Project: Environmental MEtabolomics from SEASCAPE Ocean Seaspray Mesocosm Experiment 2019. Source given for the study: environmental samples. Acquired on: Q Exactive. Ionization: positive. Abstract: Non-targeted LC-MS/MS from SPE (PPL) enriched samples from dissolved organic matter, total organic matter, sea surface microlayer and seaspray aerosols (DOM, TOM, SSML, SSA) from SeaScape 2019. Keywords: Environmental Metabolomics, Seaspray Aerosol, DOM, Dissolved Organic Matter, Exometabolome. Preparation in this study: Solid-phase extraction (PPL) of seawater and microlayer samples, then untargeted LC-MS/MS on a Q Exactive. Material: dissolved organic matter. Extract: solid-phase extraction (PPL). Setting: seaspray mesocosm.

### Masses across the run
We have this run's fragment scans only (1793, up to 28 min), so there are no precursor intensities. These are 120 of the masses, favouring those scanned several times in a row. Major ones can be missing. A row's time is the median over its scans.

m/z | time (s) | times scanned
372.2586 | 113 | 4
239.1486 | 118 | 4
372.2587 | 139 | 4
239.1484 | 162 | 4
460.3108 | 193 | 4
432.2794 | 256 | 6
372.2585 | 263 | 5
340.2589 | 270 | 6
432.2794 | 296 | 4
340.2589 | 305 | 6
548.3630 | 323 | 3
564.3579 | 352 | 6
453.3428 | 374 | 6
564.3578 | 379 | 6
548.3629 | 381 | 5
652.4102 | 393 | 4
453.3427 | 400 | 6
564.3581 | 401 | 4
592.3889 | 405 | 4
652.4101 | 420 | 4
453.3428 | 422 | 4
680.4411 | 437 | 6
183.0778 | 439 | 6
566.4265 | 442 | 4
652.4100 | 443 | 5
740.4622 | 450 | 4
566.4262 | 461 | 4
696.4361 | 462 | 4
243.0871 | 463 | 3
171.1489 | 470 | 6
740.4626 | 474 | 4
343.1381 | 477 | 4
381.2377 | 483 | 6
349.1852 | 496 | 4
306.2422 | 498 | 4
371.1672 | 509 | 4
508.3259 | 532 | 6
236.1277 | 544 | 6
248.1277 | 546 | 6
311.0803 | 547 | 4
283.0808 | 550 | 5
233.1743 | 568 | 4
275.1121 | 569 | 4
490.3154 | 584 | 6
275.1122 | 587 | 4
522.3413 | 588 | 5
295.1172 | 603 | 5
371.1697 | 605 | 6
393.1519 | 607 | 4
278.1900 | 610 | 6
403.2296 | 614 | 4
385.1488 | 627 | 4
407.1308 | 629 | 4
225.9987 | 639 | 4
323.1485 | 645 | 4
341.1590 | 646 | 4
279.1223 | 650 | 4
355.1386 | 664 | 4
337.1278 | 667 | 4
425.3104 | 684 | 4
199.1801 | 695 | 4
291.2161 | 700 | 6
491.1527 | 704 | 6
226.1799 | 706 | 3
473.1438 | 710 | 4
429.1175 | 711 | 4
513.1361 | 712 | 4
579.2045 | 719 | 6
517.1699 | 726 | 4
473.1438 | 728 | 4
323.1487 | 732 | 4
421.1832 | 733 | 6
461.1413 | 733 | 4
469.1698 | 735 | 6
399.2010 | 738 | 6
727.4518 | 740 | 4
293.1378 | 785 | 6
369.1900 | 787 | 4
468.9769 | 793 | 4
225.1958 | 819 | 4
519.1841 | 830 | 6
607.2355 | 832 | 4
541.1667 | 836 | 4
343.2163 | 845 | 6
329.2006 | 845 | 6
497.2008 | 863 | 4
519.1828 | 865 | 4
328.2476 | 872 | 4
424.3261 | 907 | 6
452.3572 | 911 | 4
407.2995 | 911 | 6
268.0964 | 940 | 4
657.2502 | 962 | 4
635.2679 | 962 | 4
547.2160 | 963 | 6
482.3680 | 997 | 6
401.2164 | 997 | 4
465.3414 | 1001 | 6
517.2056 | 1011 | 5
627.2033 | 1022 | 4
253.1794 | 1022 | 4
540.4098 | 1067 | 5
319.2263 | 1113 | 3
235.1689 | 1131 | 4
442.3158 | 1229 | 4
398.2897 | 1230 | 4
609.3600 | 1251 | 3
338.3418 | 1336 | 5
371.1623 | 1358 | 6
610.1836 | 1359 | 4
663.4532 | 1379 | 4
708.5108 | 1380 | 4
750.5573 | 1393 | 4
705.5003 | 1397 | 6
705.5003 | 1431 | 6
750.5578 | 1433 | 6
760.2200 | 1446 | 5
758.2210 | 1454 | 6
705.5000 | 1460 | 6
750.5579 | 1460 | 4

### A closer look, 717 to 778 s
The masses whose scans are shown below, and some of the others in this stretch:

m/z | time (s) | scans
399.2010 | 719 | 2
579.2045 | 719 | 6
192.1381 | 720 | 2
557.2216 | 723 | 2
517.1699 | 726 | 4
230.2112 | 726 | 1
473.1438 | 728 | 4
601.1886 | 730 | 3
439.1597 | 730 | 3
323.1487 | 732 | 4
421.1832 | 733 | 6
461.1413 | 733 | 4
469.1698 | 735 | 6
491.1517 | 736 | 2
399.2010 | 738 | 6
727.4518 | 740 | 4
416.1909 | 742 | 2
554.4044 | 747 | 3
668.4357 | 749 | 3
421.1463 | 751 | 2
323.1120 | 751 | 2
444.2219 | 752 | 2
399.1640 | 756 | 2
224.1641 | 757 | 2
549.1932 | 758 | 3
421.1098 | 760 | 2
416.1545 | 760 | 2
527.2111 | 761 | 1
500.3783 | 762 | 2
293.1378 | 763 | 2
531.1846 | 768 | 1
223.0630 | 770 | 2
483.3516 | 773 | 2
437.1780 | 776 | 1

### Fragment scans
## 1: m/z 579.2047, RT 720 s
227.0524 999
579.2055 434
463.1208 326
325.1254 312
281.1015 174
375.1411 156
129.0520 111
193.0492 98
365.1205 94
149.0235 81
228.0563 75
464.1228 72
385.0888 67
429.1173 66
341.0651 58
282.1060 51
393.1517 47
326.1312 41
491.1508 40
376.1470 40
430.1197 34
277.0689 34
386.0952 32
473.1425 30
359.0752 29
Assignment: C26H36NaO13+; most likely C26H36O13 as [M+Na]+. No structure assigned. This scan alone may not settle the call. (p = 0.87).
Annotated peaks:
129.0520 = C4H10NaO3+
149.0235 = C8H5O3+
193.0492 = C10H9O4+
227.0524 = C8H12NaO6+
281.1015 = C14H17O6+
325.1254 = C14H22NaO7+
365.1205 = C16H22NaO8+
375.1411 = C18H24NaO7+
385.0888 = C18H18NaO8+
393.1517 = C18H26NaO8+
463.1208 = C20H24NaO11+
491.1508 = C22H28NaO11+
579.2055 = C26H36NaO13+ precursor

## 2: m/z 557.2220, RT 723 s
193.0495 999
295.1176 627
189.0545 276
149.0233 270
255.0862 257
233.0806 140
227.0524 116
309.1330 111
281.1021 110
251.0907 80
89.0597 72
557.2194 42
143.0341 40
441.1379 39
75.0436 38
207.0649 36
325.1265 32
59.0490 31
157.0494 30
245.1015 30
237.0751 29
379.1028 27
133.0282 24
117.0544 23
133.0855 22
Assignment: Elutes with scan 1, and together they fit one molecule, C26H36O13, as [M+Na]+ there and [M+H]+ here. That would make the ion C26H37O13+.
Annotated peaks:
89.0597 = C4H9O2+
149.0233 = C8H5O3+
189.0545 = C11H9O3+
193.0495 = C10H9O4+
233.0806 = C13H13O4+
251.0907 = C13H15O5+
255.0862 = C12H15O6+
281.1021 = C14H17O6+
295.1176 = C15H19O6+
309.1330 = C16H21O6+
557.2194 = C26H37O13+ precursor

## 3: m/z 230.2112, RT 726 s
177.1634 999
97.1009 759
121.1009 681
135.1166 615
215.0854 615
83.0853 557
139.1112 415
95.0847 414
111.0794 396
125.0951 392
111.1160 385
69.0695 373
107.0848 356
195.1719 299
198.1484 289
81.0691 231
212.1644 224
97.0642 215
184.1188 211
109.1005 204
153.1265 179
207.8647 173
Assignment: Composition C13H28NO2+; not identified further. (p = 1.00).
Annotated peaks:
69.0695 = C5H9+
81.0691 = C6H9+
83.0853 = C6H11+
95.0847 = C7H11+
97.0642 = C6H9O+
97.1009 = C7H13+
107.0848 = C8H11+
109.1005 = C8H13+
111.0794 = C7H11O+
111.1160 = C8H15+
121.1009 = C9H13+
125.0951 = C8H13O+
135.1166 = C10H15+
153.1265 = C10H17O+
177.1634 = C13H21+

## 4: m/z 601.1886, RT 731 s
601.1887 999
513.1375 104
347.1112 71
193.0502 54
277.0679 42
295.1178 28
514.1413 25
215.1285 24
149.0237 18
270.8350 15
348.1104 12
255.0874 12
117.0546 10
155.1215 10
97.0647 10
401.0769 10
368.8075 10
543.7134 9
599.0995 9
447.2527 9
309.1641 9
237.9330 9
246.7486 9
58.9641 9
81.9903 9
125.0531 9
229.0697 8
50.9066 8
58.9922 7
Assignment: C28H34NaO13+; most likely C28H34O13 as [M+Na]+. No structure assigned. (p = 0.89).
Candidates for C28H34O13 [M+Na]+, with the chance of each:
28% O=C(OCCOCCO)c1ccccc1C(=O)OCCOCCOC(=O)c1ccccc1C(=O)OCCOCCO
13% O=C(OCCOCCO)c1ccc(C(=O)OCCOCCOC(=O)c2ccc(C(=O)OCCOCCO)cc2)cc1 (in silico)
59% something else
Annotated peaks:
97.0647 = C6H9O+
117.0546 = C5H9O3+
149.0237 = C8H5O3+
229.0697 = C10H13O6+
277.0679 = C12H14NaO6+
295.1178 = C15H19O6+
309.1641 = C24H21+
347.1112 = C18H19O7+
513.1375 = C26H25O11+
601.1887 = C28H34NaO13+ precursor

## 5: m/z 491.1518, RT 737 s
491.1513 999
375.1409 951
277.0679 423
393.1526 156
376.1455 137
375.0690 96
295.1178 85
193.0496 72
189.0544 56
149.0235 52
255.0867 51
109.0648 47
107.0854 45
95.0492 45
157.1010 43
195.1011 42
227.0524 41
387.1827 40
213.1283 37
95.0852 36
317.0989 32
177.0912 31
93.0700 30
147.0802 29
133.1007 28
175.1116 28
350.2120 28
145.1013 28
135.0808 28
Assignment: C22H28NaO11+; most likely C22H28O11 as [M+Na]+. No structure assigned. (p = 0.80).
Annotated peaks:
95.0492 = C6H7O+
107.0854 = C8H11+
109.0648 = C7H9O+
149.0235 = C8H5O3+
157.1010 = C12H13+
189.0544 = C11H9O3+
193.0496 = C10H9O4+
195.1011 = C11H15O3+
227.0524 = C8H12NaO6+
255.0867 = C12H15O6+
277.0679 = C12H14NaO6+
295.1178 = C15H19O6+
375.0690 = C16H16NaO9+
375.1409 = C18H24NaO7+
393.1526 = C20H25O8+
491.1513 = C22H28NaO11+ precursor

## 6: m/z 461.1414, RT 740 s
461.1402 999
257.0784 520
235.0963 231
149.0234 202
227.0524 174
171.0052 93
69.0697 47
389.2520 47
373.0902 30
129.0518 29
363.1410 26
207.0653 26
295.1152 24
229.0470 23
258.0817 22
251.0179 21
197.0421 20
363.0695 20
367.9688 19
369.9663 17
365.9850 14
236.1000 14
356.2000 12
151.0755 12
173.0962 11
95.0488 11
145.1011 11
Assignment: C21H26NaO10+; most likely C21H26O10 as [M+Na]+. No structure assigned. (p = 0.85).
Annotated peaks:
69.0697 = C5H9+
129.0518 = C4H10NaO3+
149.0234 = C8H5O3+
207.0653 = C11H11O4+
227.0524 = C8H12NaO6+
229.0470 = C11H10NaO4+
235.0963 = C13H15O4+
251.0179 = C11H7O7+
257.0784 = C13H14NaO4+
295.1152 = C13H20NaO6+
363.1410 = C17H24NaO7+
373.0902 = C19H17O8+
461.1402 = C21H26NaO10+ precursor

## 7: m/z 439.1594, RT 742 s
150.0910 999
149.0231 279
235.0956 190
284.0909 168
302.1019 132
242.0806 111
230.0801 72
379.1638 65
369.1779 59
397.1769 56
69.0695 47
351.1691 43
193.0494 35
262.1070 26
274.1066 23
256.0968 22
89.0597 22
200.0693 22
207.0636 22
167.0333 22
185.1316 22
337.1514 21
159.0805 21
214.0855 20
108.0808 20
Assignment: Appears at about the same time as scan 6, and the two masses fit one molecule, C21H26O10, as [M+Na]+ there and [M+H]+ here. That would make the ion C21H27O10+.

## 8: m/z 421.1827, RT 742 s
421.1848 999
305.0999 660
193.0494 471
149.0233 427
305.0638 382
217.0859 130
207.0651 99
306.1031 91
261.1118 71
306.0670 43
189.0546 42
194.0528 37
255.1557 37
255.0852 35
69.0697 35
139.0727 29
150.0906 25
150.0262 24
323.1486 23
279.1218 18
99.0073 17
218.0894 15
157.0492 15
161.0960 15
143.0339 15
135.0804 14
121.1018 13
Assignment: C20H30NaO8+; most likely C20H30O8 as [M+Na]+. No structure assigned. (p = 0.85).
Candidates for C20H30O8 [M+Na]+, with the chance of each:
17% bis[2-(2-ethoxyethoxy)ethyl] benzene-1,2-dicarboxylate, CCOCCOCCOC(=O)c1ccccc1C(=O)OCCOCCOCC
9% bis[2-(2-ethoxyethoxy)ethyl] benzene-1,3-dicarboxylate, CCOCCOCCOC(=O)c1cccc(C(=O)OCCOCCOCC)c1
8% bis[2-(2-ethoxyethoxy)ethyl] benzene-1,4-dicarboxylate, CCOCCOCCOC(=O)c1ccc(C(=O)OCCOCCOCC)cc1
5% bis[1-(1-ethoxyethoxy)ethyl] benzene-1,4-dicarboxylate, CCOC(C)OC(C)OC(=O)c1ccc(C(=O)OC(C)OC(C)OCC)cc1
4% bis[2,2-bis(hydroxymethyl)butyl] benzene-1,4-dicarboxylate, CCC(CO)(CO)COC(=O)c1ccc(C(=O)OCC(CC)(CO)CO)cc1
57% something else
Annotated peaks:
69.0697 = C5H9+
139.0727 = C6H12NaO2+
149.0233 = C8H5O3+
189.0546 = C11H9O3+
193.0494 = C10H9O4+
207.0651 = C11H11O4+
217.0859 = C13H13O3+
255.0852 = C12H15O6+
255.1557 = C12H24NaO4+
261.1118 = C15H17O4+
421.1848 = C20H30NaO8+ precursor

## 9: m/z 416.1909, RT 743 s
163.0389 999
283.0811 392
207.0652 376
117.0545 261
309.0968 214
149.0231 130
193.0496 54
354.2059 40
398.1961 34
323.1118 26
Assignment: C19H30NO9+; most likely C19H26O9 as [M+NH4]+. No structure assigned. (p = 0.86).
Annotated peaks:
117.0545 = C5H9O3+
149.0231 = C8H5O3+
163.0389 = C9H7O3+
193.0496 = C10H9O4+
207.0652 = C11H11O4+
283.0811 = C13H15O7+

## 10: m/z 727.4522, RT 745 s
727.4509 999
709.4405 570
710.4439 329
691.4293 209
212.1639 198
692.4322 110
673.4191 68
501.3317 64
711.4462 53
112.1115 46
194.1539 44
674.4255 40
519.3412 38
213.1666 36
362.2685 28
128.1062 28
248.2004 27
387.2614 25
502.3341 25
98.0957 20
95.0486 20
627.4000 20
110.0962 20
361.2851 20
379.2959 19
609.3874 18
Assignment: C41H63N2O9+; most likely C41H62N2O9 as [M+H]+. No structure assigned. (p = 0.74).
Annotated peaks:
112.1115 = C7H14N+
128.1062 = C7H14NO+
194.1539 = C12H20NO+
212.1639 = C12H22NO2+
248.2004 = C16H26NO+
362.2685 = C22H36NO3+
501.3317 = C29H45N2O5+
519.3412 = C29H47N2O6+
673.4191 = C41H57N2O6+
674.4255 = C38H60NO9+
691.4293 = C41H59N2O7+
709.4405 = C41H61N2O8+
727.4509 = C41H63N2O9+ precursor

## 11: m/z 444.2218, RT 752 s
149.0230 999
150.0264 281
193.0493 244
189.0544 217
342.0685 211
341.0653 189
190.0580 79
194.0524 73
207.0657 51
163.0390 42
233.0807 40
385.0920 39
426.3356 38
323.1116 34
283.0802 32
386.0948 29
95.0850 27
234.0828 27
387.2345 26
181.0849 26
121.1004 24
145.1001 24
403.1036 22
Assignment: C21H34NO9+; most likely C21H30O9 as [M+NH4]+. No structure assigned. (p = 0.83).
Annotated peaks:
149.0230 = C8H5O3+
163.0390 = C9H7O3+
189.0544 = C11H9O3+
193.0493 = C10H9O4+
207.0657 = C11H11O4+

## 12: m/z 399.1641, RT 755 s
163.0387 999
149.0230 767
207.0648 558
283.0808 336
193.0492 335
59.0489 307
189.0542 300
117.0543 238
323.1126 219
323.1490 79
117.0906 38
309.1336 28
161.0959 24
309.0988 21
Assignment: Tentative composition C19H27O9+. (p = 0.75).
Annotated peaks:
59.0489 = C3H7O+
117.0543 = C5H9O3+
149.0230 = C8H5O3+
163.0387 = C9H7O3+
189.0542 = C11H9O3+
193.0492 = C10H9O4+
207.0648 = C11H11O4+
283.0808 = C13H15O7+
323.1126 = C16H19O7+
323.1490 = C17H23O6+

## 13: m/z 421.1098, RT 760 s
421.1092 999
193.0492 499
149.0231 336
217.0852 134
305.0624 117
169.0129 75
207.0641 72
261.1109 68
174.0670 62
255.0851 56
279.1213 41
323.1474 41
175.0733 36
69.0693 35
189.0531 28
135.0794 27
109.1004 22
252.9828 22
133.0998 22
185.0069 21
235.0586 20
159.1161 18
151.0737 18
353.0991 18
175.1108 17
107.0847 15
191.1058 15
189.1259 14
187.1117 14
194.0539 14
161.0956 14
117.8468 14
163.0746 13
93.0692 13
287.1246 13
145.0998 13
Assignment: C18H22NaO10+; most likely C18H22O10 as [M+Na]+. No structure assigned. Another ion of the same compound would help confirm this. (p = 0.85).
Annotated peaks:
69.0693 = C5H9+
109.1004 = C8H13+
135.0794 = C9H11O+
149.0231 = C8H5O3+
169.0129 = C7H5O5+
174.0670 = C11H10O2+•
175.0733 = C9H12NaO2+
185.0069 = C7H5O6+
193.0492 = C10H9O4+
207.0641 = C11H11O4+
217.0852 = C13H13O3+
255.0851 = C12H15O6+
261.1109 = C15H17O4+
279.1213 = C15H19O5+
305.0624 = C13H14NaO7+
421.1092 = C18H22NaO10+ precursor

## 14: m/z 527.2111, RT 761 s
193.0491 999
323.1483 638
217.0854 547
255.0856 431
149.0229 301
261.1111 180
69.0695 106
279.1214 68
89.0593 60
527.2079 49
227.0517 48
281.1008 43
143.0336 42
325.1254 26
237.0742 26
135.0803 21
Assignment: Tentative composition C25H35O12+. Another ion of the same compound would help confirm this. (p = 0.77).
Annotated peaks:
69.0695 = C5H9+
89.0593 = C4H9O2+
143.0336 = C6H7O4+
149.0229 = C8H5O3+
193.0491 = C10H9O4+
217.0854 = C13H13O3+
255.0856 = C12H15O6+
261.1111 = C15H17O4+
279.1214 = C15H19O5+
281.1008 = C14H17O6+
323.1483 = C17H23O6+
527.2079 = C25H35O12+ precursor

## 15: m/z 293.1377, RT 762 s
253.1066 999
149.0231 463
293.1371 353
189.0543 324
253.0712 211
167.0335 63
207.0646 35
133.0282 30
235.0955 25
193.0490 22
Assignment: Tentative composition C16H21O5+. (p = 0.78).
Annotated peaks:
149.0231 = C8H5O3+
167.0335 = C8H7O4+
189.0543 = C11H9O3+
253.1066 = C13H17O5+
293.1371 = C16H21O5+ precursor

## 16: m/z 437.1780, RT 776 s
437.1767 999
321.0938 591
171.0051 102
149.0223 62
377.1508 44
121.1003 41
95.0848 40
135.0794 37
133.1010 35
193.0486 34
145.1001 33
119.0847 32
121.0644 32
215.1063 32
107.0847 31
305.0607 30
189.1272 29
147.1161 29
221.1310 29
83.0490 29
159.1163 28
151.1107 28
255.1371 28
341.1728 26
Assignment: C20H30NaO9+; most likely C20H30O9 as [M+Na]+. No structure assigned. (p = 0.93). Likely class: Benzene and substituted derivatives.
Candidates for C20H30O9 [M+Na]+, with the chance of each:
15% CCOCCOCCOC(=O)c1ccccc1C(=O)OCCOCCOCCO (in silico)
15% CCC(CO)(CO)COC(=O)c1ccccc1C(=O)OCCOCCOCCO
70% something else
Annotated peaks:
83.0490 = C5H7O+
95.0848 = C7H11+
107.0847 = C8H11+
119.0847 = C9H11+
121.0644 = C8H9O+
121.1003 = C9H13+
133.1010 = C10H13+
135.0794 = C9H11O+
145.1001 = C11H13+
147.1161 = C11H15+
149.0223 = C8H5O3+
151.1107 = C10H15O+
159.1163 = C12H15+
189.1272 = C13H17O+
193.0486 = C10H9O4+
215.1063 = C14H15O2+
255.1371 = C17H19O2+
321.0938 = C14H18NaO7+
437.1767 = C20H30NaO9+ precursor

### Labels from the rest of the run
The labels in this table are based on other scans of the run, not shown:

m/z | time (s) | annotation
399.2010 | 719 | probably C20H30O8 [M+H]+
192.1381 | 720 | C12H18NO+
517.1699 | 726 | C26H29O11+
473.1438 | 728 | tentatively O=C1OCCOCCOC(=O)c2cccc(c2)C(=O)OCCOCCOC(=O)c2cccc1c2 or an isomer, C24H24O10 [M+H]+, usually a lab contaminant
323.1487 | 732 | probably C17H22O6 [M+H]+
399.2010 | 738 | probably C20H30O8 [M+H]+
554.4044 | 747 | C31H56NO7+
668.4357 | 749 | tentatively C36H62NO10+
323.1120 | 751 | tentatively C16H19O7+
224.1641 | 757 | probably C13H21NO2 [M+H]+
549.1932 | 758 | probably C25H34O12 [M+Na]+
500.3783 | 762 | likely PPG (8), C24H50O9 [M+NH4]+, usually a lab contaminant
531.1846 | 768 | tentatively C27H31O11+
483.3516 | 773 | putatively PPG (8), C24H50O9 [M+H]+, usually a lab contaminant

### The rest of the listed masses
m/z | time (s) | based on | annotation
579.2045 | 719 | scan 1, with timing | probably [M+Na]+ of the molecule that gives 557.2216 (C26H36O13)
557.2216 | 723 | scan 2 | probably C26H36O13 [M+H]+
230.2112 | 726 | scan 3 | C13H28NO2+
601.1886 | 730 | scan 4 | probably C28H34O13 [M+Na]+
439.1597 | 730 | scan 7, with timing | probably [M+H]+ of the molecule that gives 461.1413 (C21H26O10)
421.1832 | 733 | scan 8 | probably C20H30O8 [M+Na]+
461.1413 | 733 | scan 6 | probably C21H26O10 [M+Na]+
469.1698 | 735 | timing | probably [M+H]+ of the molecule that gives 491.1517 (C22H28O11)
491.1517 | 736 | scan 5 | probably C22H28O11 [M+Na]+
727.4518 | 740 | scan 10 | probably C41H62N2O9 [M+H]+
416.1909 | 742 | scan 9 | probably C19H26O9 [M+NH4]+
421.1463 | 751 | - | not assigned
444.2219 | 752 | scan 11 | probably C21H30O9 [M+NH4]+
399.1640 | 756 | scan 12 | tentatively C19H27O9+
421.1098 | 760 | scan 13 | probably C18H22O10 [M+Na]+
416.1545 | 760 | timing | probably [M+NH4]+ of the molecule that gives 421.1098 (C18H22O10)
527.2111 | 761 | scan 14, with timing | probably [M+H]+ of the molecule that gives 549.1932 (C25H34O12)
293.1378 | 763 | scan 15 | tentatively C16H21O5+
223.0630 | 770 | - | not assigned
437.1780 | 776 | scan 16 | probably C20H30O9 [M+Na]+

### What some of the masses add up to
- At 723 s, 2 masses probably come from one molecule, C26H36O13: 557.2216 [M+H]+ and 579.2045 [M+Na]+.
- At 733 s, 2 masses probably come from one molecule, C21H26O10: 461.1413 [M+Na]+ and 439.1597 [M+H]+.
- At 736 s, 2 masses probably come from one molecule, C22H28O11: 491.1517 [M+Na]+ and 469.1698 [M+H]+.
- At 758 s, 2 masses probably come from one molecule, C25H34O12: 549.1932 [M+Na]+ and 527.2111 [M+H]+.
- At 760 s, 2 masses probably come from one molecule, C18H22O10: 421.1098 [M+Na]+ and 416.1545 [M+NH4]+.